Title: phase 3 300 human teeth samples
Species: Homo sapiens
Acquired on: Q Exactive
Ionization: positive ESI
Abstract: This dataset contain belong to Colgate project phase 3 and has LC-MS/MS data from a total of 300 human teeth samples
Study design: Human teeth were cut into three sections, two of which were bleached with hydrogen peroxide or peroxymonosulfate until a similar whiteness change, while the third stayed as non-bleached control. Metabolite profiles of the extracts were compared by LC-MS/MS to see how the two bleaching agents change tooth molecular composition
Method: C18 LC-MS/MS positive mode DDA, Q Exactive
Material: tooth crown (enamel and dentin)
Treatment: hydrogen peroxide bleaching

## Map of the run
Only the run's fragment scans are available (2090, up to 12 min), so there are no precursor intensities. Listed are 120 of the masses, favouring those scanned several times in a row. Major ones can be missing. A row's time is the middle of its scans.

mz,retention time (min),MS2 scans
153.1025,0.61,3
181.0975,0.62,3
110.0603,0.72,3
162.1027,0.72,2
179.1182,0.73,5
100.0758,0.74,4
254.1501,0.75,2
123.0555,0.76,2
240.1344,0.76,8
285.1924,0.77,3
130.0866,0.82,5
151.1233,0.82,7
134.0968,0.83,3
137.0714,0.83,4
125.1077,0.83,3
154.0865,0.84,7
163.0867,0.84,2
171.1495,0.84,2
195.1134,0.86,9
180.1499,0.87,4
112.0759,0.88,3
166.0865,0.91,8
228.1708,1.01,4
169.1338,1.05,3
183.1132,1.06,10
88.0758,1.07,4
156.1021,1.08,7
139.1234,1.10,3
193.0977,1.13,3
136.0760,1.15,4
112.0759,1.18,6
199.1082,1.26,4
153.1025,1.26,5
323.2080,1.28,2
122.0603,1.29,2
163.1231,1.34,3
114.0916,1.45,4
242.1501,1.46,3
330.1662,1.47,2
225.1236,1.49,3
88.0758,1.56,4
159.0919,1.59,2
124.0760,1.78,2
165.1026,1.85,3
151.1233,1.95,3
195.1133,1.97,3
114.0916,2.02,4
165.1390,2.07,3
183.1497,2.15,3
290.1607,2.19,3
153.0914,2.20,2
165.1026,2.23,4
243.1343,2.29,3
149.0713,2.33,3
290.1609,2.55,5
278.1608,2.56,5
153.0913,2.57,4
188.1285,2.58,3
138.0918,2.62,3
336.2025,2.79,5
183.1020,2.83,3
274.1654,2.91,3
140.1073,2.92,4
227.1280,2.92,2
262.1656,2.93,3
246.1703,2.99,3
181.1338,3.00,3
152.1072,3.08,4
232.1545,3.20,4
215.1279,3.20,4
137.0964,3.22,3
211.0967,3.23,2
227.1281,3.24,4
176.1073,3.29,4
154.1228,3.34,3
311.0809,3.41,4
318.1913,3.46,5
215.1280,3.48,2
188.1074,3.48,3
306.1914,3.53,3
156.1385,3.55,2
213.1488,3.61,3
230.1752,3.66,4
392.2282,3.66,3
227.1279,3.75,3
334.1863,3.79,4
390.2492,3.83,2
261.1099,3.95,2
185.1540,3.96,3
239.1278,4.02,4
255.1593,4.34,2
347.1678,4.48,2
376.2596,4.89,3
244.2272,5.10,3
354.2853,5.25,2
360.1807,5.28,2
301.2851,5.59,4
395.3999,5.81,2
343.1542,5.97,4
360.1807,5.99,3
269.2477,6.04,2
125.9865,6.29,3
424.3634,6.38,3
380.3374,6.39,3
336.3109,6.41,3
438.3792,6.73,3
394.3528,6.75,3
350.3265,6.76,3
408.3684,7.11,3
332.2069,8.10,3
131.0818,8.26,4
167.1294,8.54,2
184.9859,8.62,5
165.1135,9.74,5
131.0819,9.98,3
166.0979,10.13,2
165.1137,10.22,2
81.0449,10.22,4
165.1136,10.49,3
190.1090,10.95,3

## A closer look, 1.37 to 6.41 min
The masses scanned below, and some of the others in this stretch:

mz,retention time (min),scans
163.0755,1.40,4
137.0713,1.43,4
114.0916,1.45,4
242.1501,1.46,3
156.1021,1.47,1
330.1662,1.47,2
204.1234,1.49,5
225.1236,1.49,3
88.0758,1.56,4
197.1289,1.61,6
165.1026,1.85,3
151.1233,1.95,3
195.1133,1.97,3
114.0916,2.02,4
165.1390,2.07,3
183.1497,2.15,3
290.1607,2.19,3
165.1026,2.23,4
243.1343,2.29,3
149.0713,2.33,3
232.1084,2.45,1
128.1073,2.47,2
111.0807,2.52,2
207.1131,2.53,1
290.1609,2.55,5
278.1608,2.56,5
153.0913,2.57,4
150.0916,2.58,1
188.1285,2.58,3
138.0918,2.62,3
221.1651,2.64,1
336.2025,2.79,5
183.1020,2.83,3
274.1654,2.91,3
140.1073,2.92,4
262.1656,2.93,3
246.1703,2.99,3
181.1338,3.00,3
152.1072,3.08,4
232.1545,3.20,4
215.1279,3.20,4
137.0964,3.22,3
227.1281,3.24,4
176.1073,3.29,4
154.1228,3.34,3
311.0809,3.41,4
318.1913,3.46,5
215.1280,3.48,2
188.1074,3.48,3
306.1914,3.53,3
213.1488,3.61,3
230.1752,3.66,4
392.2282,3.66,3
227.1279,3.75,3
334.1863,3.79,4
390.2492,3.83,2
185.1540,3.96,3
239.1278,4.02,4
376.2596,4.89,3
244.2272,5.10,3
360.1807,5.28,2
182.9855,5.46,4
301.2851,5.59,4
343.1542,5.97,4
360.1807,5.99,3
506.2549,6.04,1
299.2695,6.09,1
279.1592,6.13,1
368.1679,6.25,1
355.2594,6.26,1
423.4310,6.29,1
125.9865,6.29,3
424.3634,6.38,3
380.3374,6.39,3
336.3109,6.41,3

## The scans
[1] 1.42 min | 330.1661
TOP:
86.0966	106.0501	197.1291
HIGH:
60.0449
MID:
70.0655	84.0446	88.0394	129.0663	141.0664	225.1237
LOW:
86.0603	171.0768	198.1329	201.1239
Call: Composition C14H24N3O6+; not identified further. Class: Carboxylic acids and derivatives.
Peaks: 225.1237 C11H17N2O3+; 197.1291 C10H17N2O2+; 141.0664 C6H9N2O2+; 129.0663 C5H9N2O2+; 106.0501 C3H8NO3+; 88.0394 C3H6NO2+; 86.0966 C5H12N+; 86.0603 C4H8NO+; 84.0446 C4H6NO+; 70.0655 C4H8N+; 60.0449 C2H6NO+
Ranked candidates: Glu-Leu-Ser, CC(C)CC(NC(=O)C(N)CCC(=O)O)C(=O)NC(CO)C(=O)O as [M+H-H2O]+, p=0.12; CC(C)CC(NC(=O)C1CCC(=O)N1)C(=O)NC(CO)C(=O)O as [M+H]+ (in silico), p=0.07; Glu-Ile-Ser, CCC(C)C(NC(=O)C(N)CCC(=O)O)C(=O)NC(CO)C(=O)O as [M+H-H2O]+, p=0.04; not listed, p=0.77

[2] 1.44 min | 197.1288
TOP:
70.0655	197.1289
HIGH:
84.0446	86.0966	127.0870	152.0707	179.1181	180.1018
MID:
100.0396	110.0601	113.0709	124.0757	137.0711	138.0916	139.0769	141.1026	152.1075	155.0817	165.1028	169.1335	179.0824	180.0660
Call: Composition C10H17N2O2+; not identified further.
Peaks: 197.1289 precursor; 180.1018 C10H14NO2+ loss of NH3; 179.1181 C10H15N2O+ loss of H2O; 169.1335 C9H17N2O+ loss of CO; 165.1028 C9H13N2O+ loss of CH4O; 155.0817 C7H11N2O2+ loss of C3H6; 152.1075 C9H14NO+ loss of CH3NO; 152.0707 C8H10NO2+ loss of C2H7N; 141.1026 C7H13N2O+ loss of C3H4O; 138.0916 C8H12NO+ loss of C2H5NO; 137.0711 C7H9N2O+ loss of C3H8O; 127.0870 C6H11N2O+ loss of C4H6O; 124.0757 C7H10NO+ loss of C3H7NO; 113.0709 C5H9N2O+ loss of C5H8O; 110.0601 C6H8NO+ loss of C4H9NO; 100.0396 C4H6NO2+ loss of C6H11N; 86.0966 C5H12N+; 84.0446 C4H6NO+; 70.0655 C4H8N+

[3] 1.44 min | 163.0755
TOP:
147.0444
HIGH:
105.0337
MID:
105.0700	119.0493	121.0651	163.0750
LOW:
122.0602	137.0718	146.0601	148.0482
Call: Composition C10H11O2+; not identified further.
Peaks: 163.0750 precursor; 147.0444 C9H7O2+ loss of CH4; 121.0651 C8H9O+ loss of C2H2O; 119.0493 C8H7O+ loss of C2H4O; 105.0700 C8H9+ loss of C2H2O2; 105.0337 C7H5O+ loss of C3H6O

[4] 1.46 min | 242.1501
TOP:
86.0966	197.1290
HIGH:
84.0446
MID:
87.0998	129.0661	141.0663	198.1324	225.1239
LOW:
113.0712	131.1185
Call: [M+H]+ of C11H19N3O3; a weak lead is CC(C)CC1NC(=O)C(CCC(N)=O)NC1=O or something close to it. Class: Carboxylic acids and derivatives.
Peaks: 225.1239 C11H17N2O3+ loss of NH3; 197.1290 C10H17N2O2+ loss of CH3NO; 141.0663 C6H9N2O2+; 129.0661 C5H9N2O2+; 86.0966 C5H12N+; 84.0446 C4H6NO+

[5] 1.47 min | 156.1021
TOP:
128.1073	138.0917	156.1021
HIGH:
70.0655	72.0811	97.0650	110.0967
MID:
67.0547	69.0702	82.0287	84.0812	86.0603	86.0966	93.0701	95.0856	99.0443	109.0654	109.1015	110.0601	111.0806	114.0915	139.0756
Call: Composition C8H14NO2+; not identified further.
Peaks: 156.1021 precursor; 139.0756 C8H11O2+ loss of NH3; 138.0917 C8H12NO+ loss of H2O; 128.1073 C7H14NO+ loss of CO; 114.0915 C6H12NO+ loss of C2H2O; 111.0806 C7H11O+ loss of CH3NO; 110.0967 C7H12N+ loss of CH2O2; 110.0601 C6H8NO+ loss of C2H6O; 109.0654 C7H9O+ loss of CH5NO; 99.0443 C5H7O2+ loss of C3H7N; 97.0650 C6H9O+ loss of C2H5NO; 95.0856 C7H11+ loss of CH3NO2; 93.0701 C7H9+ loss of CH5NO2; 86.0966 C5H12N+ loss of C3H2O2; 86.0603 C4H8NO+ loss of C4H6O; 84.0812 C5H10N+ loss of C3H4O2; 82.0287 C4H4NO+ loss of C4H10O; 72.0811 C4H10N+ loss of C4H4O2; 70.0655 C4H8N+ loss of C4H6O2; 69.0702 C5H9+ loss of C3H5NO2; 67.0547 C5H7+ loss of C3H7NO2

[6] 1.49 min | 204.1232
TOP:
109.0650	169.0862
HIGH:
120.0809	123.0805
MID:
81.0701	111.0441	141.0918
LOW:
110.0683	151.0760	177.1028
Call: Composition C9H18NO4+; not identified further. Class: Lactones.
Peaks: 169.0862 C9H13O3+ loss of H2O + NH3; 141.0918 C8H13O2+ loss of CH5NO2; 123.0805 C8H11O+; 111.0441 C6H7O2+; 109.0650 C7H9O+; 81.0701 C6H9+

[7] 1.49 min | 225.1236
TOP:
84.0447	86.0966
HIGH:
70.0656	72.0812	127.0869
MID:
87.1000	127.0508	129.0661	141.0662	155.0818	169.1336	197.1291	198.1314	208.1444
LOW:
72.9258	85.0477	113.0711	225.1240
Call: Elutes with scan 4, and together they fit one molecule, C11H19N3O3, as [M+H]+ there and [M+H-NH3]+ here. That would make the ion C11H17N2O3+.
Peaks: 225.1240 precursor; 197.1291 C10H17N2O2+ loss of CO; 169.1336 C9H17N2O+ loss of C2O2; 155.0818 C7H11N2O2+ loss of C4H6O; 141.0662 C6H9N2O2+ loss of C5H8O; 129.0661 C5H9N2O2+ loss of C6H8O; 127.0869 C6H11N2O+ loss of C5H6O2; 127.0508 C5H7N2O2+ loss of C6H10O; 86.0966 C5H12N+; 84.0447 C4H6NO+; 72.0812 C4H10N+; 70.0656 C4H8N+

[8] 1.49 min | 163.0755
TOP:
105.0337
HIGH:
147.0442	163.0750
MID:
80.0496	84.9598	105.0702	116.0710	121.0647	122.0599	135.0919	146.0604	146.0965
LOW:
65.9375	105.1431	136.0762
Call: C10H11O2+; most likely C10H10O2 as [M+H]+. No structure assigned.
Peaks: 163.0750 precursor; 147.0442 C9H7O2+ loss of CH4; 121.0647 C8H9O+ loss of C2H2O; 105.0702 C8H9+ loss of C2H2O2; 105.0337 C7H5O+ loss of C3H6O
Ranked candidates for C10H10O2 [M+H]+: Benzoylacetone, CC(=O)CC(=O)c1ccccc1, p=0.39; 1-(7-methoxycyclohepta-1,3,4,6-tetraen-1-yl)ethanone, COC1=CC=C=CC=C1C(C)=O, p=0.20; 3-methyl-4H-chromen-5-ol, CC1=COc2cccc(O)c2C1, p=0.13; Allyl benzoate, C=CCOC(=O)c1ccccc1, p=0.05; not listed, p=0.23

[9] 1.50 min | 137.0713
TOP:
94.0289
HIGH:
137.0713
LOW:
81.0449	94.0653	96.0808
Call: Composition C7H9N2O+; not identified further.
Peaks: 137.0713 precursor; 94.0289 C5H4NO+ loss of C2H5N

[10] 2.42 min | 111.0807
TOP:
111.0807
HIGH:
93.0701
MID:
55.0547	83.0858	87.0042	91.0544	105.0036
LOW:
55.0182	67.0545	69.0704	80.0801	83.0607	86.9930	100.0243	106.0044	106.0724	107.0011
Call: Composition C7H11O+; not identified further.
Peaks: 111.0807 precursor; 93.0701 C7H9+ loss of H2O; 83.0858 C6H11+ loss of CO; 69.0704 C5H9+ loss of C2H2O; 67.0545 C5H7+ loss of C2H4O; 55.0547 C4H7+ loss of C3H4O; 55.0182 C3H3O+ loss of C4H8

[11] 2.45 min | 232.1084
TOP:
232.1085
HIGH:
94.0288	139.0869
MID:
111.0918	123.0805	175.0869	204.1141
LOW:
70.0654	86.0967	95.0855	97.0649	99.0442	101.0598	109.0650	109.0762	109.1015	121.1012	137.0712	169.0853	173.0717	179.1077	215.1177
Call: C12H14N3O2+; most likely C12H13N3O2 as [M+H]+. No structure assigned.
Peaks: 232.1085 precursor; 204.1141 C11H14N3O+ loss of CO; 175.0869 C10H11N2O+ loss of C2H3NO; 173.0717 C10H9N2O+ loss of C2H5NO; 139.0869 C7H11N2O+ loss of C5H3NO; 137.0712 C7H9N2O+ loss of C5H5NO; 123.0805 C8H11O+; 121.1012 C9H13+; 111.0918 C6H11N2+; 109.0762 C6H9N2+; 109.0650 C7H9O+; 101.0598 C5H9O2+; 99.0442 C5H7O2+; 97.0649 C6H9O+; 95.0855 C7H11+; 94.0288 C5H4NO+; 70.0654 C4H8N+

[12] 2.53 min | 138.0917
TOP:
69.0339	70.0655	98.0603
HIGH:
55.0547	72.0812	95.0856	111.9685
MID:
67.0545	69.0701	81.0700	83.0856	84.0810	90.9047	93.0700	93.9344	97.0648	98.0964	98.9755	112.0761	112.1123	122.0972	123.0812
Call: Composition C8H12NO+; not identified further.
Peaks: 112.0761 C6H10NO+ loss of C2H2; 98.0603 C5H8NO+ loss of C3H4; 97.0648 C6H9O+ loss of C2H3N; 95.0856 C7H11+ loss of HNCO; 93.0700 C7H9+ loss of CH3NO; 84.0810 C5H10N+ loss of C3H2O; 83.0856 C6H11+ loss of C2HNO; 81.0700 C6H9+ loss of C2H3NO; 72.0812 C4H10N+ loss of C4H2O; 70.0655 C4H8N+ loss of C4H4O; 69.0701 C5H9+ loss of C3H3NO; 69.0339 C4H5O+ loss of C4H7N; 67.0545 C5H7+ loss of C3H5NO; 55.0547 C4H7+ loss of C4H5NO

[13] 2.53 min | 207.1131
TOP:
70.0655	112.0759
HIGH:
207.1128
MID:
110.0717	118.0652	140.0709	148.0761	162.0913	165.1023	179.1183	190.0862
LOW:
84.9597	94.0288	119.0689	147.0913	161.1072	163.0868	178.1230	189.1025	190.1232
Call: C11H15N2O2+; most likely C11H14N2O2 as [M+H]+. No structure assigned.
Peaks: 207.1128 precursor; 190.0862 C11H12NO2+ loss of NH3; 189.1025 C11H13N2O+ loss of H2O; 179.1183 C10H15N2O+ loss of CO; 165.1023 C9H13N2O+ loss of C2H2O; 163.0868 C9H11N2O+ loss of C2H4O; 162.0913 C10H12NO+ loss of CH3NO; 148.0761 C9H10NO+ loss of C2H5NO; 140.0709 C7H10NO2+ loss of C4H5N; 118.0652 C8H8N+ loss of C3H7NO2; 112.0759 C6H10NO+ loss of C5H5NO; 70.0655 C4H8N+
Ranked candidates for C11H14N2O2 [M+H]+: CC(=O)N1CCCC1C(=O)c1ccc[nH]1 (in silico), p=0.15; not listed, p=0.85

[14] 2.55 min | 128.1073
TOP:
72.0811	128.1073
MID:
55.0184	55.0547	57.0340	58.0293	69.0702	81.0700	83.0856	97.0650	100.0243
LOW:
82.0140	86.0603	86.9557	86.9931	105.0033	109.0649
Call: Composition C7H14NO+; not identified further.
Peaks: 128.1073 precursor; 97.0650 C6H9O+ loss of CH5N; 83.0856 C6H11+ loss of CH3NO; 81.0700 C6H9+ loss of CH5NO; 72.0811 C4H10N+ loss of C3H4O; 69.0702 C5H9+ loss of C2H5NO; 58.0293 C2H4NO+ loss of C5H10; 57.0340 C3H5O+ loss of C4H9N; 55.0547 C4H7+ loss of C3H7NO; 55.0184 C3H3O+ loss of C4H11N

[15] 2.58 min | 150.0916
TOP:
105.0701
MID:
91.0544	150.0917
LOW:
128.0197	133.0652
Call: Composition C9H12NO+; not identified further.
Peaks: 150.0917 precursor; 133.0652 C9H9O+ loss of NH3; 105.0701 C8H9+ loss of CH3NO; 91.0544 C7H7+ loss of C2H5NO

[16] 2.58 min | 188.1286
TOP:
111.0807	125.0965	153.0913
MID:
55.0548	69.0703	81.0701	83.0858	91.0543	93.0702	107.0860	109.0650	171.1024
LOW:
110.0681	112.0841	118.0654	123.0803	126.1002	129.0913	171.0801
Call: Composition C9H18NO3+; not identified further.
Peaks: 171.1024 C9H15O3+ loss of NH3; 153.0913 C9H13O2+ loss of H2O + NH3; 129.0913 C7H13O2+ loss of C2H5NO; 125.0965 C8H13O+ loss of CH5NO2; 123.0803 C8H11O+; 111.0807 C7H11O+ loss of C2H7NO2; 109.0650 C7H9O+; 107.0860 C8H11+; 93.0702 C7H9+; 91.0543 C7H7+; 83.0858 C6H11+; 81.0701 C6H9+; 69.0703 C5H9+; 55.0548 C4H7+

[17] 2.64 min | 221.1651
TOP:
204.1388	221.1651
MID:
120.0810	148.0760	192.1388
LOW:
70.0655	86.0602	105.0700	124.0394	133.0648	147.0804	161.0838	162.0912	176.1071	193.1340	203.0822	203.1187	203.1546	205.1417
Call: C13H21N2O+; most likely C13H20N2O as [M+H]+. No structure assigned.
Peaks: 221.1651 precursor; 204.1388 C13H18NO+ loss of NH3; 203.1546 C13H19N2+ loss of H2O; 193.1340 C11H17N2O+ loss of C2H4; 192.1388 C12H18NO+ loss of CH3N; 176.1071 C11H14NO+ loss of C2H7N; 162.0912 C10H12NO+ loss of C3H9N; 148.0760 C9H10NO+ loss of C4H11N; 147.0804 C10H11O+ loss of C3H10N2; 133.0648 C9H9O+ loss of C4H12N2; 120.0810 C8H10N+; 105.0700 C8H9+; 86.0602 C4H8NO+; 70.0655 C4H8N+

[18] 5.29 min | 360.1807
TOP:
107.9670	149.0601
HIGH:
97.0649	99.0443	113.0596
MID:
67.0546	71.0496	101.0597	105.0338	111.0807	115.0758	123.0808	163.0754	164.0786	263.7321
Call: Ion formula probably C20H26NO5+.
Peaks: 163.0754 C10H11O2+; 149.0601 C9H9O2+; 123.0808 C8H11O+; 115.0758 C6H11O2+; 113.0596 C6H9O2+; 111.0807 C7H11O+; 105.0338 C7H5O+; 101.0597 C5H9O2+; 99.0443 C5H7O2+; 97.0649 C6H9O+; 71.0496 C4H7O+; 67.0546 C5H7+

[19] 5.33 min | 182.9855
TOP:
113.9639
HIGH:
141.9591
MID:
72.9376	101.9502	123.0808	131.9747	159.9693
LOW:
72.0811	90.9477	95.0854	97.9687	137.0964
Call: Reads as inorganic or metal-containing ion.

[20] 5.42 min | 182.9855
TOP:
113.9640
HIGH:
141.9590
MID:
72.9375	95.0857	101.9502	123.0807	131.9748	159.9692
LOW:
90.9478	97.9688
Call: Reads as inorganic or metal-containing ion.

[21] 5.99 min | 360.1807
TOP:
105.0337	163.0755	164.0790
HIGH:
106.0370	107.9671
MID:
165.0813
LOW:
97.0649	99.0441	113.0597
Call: [M+NH4]+ of C20H22O5; probably Di(propylene glycol) dibenzoate, CC(COCC(C)OC(=O)c1ccccc1)OC(=O)c1ccccc1 or a near isomer. Much of the strong signal is not assigned to this ion.

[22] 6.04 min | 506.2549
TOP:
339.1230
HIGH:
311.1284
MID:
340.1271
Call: Tentative formulas, best first: C30H36NO6+ 0.25.

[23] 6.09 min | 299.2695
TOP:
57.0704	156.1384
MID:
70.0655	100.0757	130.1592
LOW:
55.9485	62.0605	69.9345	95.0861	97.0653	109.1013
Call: C17H35N2O2+; most likely C17H34N2O2 as [M+H]+. No structure assigned.
Peaks: 156.1384 C9H18NO+; 130.1592 C8H20N+; 109.1013 C8H13+; 100.0757 C5H10NO+; 70.0655 C4H8N+; 62.0605 C2H8NO+; 57.0704 C4H9+

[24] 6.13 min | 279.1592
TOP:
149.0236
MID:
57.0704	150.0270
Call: [M+H]+ of C16H22O4; a weak lead is Dibutyl phthalate, CCCCOC(=O)c1ccccc1C(=O)OCCCC or something close to it.
Peaks: 149.0236 C8H5O3+; 57.0704 C4H9+

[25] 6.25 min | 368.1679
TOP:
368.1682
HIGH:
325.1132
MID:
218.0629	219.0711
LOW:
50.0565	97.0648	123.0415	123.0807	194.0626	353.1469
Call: C22H26NO2S+; most likely C22H25NO2S as [M+H]+. No structure assigned. This scan alone may not settle the call.
Peaks: 368.1682 precursor; 325.1132 C19H19NO2S+•; 219.0711 C12H13NOS+•; 218.0629 C12H12NOS+; 123.0807 C8H11O+; 97.0648 C6H9O+

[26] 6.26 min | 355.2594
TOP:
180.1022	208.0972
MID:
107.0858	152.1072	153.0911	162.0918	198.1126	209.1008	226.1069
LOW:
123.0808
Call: C19H35N2O4+; most likely C19H31NO4 as [M+NH4]+. No structure assigned.
Peaks: 226.1069 C11H16NO4+; 198.1126 C10H16NO3+; 180.1022 C10H14NO2+; 162.0918 C10H12NO+; 153.0911 C9H13O2+; 152.1072 C9H14NO+; 123.0808 C8H11O+; 107.0858 C8H11+

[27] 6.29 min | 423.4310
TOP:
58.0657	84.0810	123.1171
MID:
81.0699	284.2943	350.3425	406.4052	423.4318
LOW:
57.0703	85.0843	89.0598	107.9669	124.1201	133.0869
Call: [M+H]+ of C27H54N2O; probably N-(2,2,6,6-tetramethylpiperidin-4-yl)octadecanamide, CCCCCCCCCCCCCCCCCC(=O)NC1CC(C)(C)NC(C)(C)C1 or a near isomer. Class: Fatty Acyls.
Peaks: 423.4318 precursor; 406.4052 C27H52NO+ loss of NH3; 350.3425 C23H44NO+ loss of C4H11N; 123.1171 C9H15+; 84.0810 C5H10N+; 81.0699 C6H9+; 58.0657 C3H8N+

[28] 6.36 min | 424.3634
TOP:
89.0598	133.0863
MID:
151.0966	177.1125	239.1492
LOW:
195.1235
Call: [M+NH4]+ of C22H46O6; probably Laureth-5, CCCCCCCCCCCCOCCOCCOCCOCCOCCO or a near isomer. Class: Organooxygen compounds.
Peaks: 239.1492 C10H23O6+; 195.1235 C8H19O5+; 151.0966 C6H15O4+
Ranked candidates for C22H46O6 [M+NH4]+: Laureth-5, CCCCCCCCCCCCOCCOCCOCCOCCOCCO, p=0.49; CCCCCCCCCCC(C)OCCOCCOCCOCCOCCO, p=0.17; CCCCCCCCCC(CC)OCCOCCOCCOCCOCCO, p=0.09; CCCCCCCC(CCCC)OCCOCCOCCOCCOCCO, p=0.04; not listed, p=0.21

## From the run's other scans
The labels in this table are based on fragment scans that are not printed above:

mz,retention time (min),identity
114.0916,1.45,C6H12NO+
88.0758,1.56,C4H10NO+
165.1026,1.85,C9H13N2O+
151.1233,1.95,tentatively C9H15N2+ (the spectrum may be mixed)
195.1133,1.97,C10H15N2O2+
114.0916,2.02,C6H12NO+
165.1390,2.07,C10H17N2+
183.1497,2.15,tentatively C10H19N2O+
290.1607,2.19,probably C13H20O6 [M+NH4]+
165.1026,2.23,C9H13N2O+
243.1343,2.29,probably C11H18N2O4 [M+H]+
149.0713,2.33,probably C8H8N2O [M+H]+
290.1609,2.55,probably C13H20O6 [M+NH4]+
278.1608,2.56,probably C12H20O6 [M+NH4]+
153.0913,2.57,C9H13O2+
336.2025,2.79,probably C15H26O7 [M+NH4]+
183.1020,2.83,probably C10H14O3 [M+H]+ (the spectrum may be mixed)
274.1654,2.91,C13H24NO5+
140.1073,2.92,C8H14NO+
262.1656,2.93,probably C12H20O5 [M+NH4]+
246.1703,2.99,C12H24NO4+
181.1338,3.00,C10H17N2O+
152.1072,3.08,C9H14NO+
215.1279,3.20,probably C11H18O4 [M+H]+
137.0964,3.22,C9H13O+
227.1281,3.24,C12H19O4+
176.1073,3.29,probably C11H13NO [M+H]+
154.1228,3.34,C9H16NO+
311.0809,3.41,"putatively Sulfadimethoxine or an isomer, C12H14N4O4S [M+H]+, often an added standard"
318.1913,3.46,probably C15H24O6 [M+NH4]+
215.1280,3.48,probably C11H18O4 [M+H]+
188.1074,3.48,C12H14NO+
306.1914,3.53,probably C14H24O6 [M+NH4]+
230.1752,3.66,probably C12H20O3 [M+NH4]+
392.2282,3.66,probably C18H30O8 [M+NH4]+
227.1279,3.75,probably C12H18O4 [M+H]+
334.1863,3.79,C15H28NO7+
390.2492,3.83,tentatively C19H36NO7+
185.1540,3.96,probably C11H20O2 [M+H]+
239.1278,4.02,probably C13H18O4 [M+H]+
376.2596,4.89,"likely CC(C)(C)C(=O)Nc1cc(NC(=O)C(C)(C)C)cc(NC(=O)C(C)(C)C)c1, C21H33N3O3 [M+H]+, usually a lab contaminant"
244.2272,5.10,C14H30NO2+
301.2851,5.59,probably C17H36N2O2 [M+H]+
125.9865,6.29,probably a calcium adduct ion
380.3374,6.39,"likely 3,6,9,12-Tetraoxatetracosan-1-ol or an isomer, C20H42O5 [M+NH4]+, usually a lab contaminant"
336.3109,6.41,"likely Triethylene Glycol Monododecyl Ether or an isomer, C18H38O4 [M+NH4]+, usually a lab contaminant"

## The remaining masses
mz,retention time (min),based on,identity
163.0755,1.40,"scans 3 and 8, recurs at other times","probably C10H10O2 [M+H]+ (perhaps background, or a peak's tail)"
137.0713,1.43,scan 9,C7H9N2O+
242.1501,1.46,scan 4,"tentatively CC(C)CC1NC(=O)C(CCC(N)=O)NC1=O or an isomer, C11H19N3O3 [M+H]+"
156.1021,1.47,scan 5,C8H14NO2+
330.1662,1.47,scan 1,C14H24N3O6+
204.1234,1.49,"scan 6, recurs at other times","C9H18NO4+ (perhaps background, or a peak's tail)"
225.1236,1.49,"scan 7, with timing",probably [M+H-NH3]+ of the molecule that gives 242.1501 (tentatively CC(C)CC1NC(=O)C(CCC(N)=O)NC1=O or an isomer)
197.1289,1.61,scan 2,C10H17N2O2+
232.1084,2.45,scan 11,probably C12H13N3O2 [M+H]+
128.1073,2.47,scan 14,C7H14NO+
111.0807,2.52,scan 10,C7H11O+
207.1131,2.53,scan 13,probably C11H14N2O2 [M+H]+
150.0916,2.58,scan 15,C9H12NO+
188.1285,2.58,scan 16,C9H18NO3+
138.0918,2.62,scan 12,C8H12NO+
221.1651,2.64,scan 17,probably C13H20N2O [M+H]+
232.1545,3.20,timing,probably [M+NH4]+ of the molecule that gives 215.1279 (C11H18O4)
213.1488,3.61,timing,probably [M+H]+ of the molecule that gives 230.1752 (C12H20O3)
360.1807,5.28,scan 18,tentatively C20H26NO5+
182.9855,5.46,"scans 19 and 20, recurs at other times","probably an inorganic or metal-containing ion (perhaps background, or a peak's tail)"
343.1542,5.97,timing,"probably [M+H]+ of the molecule that gives 360.1807 (likely Di(propylene glycol) dibenzoate or an isomer), usually a lab contaminant"
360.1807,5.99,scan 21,"likely Di(propylene glycol) dibenzoate or an isomer, C20H22O5 [M+NH4]+ (the spectrum may be mixed), usually a lab contaminant"
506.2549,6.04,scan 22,not assigned
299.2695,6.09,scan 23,probably C17H34N2O2 [M+H]+
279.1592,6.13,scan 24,"tentatively Dibutyl phthalate or an isomer, C16H22O4 [M+H]+, usually a lab contaminant"
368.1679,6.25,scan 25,probably C22H25NO2S [M+H]+
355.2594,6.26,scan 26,probably C19H31NO4 [M+NH4]+
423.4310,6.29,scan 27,"likely N-(2,2,6,6-tetramethylpiperidin-4-yl)octadecanamide or an isomer, C27H54N2O [M+H]+, usually a lab contaminant"
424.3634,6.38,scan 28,"likely Laureth-5 or an isomer, C22H46O6 [M+NH4]+, usually a lab contaminant"

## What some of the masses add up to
- At 1.46 min, 2 masses probably come from one molecule, tentatively CC(C)CC1NC(=O)C(CCC(N)=O)NC1=O or an isomer (C11H19N3O3): 242.1501 [M+H]+ and 225.1236 [M+H-NH3]+.
- At 3.20 min, 2 masses probably come from one molecule, C11H18O4: 215.1279 [M+H]+ and 232.1545 [M+NH4]+.
- At 3.66 min, 2 masses probably come from one molecule, C12H20O3: 230.1752 [M+NH4]+ and 213.1488 [M+H]+.
- At 5.99 min, 2 masses probably come from one molecule, likely Di(propylene glycol) dibenzoate or an isomer (C20H22O5), usually a lab contaminant: 360.1807 [M+NH4]+ and 343.1542 [M+H]+.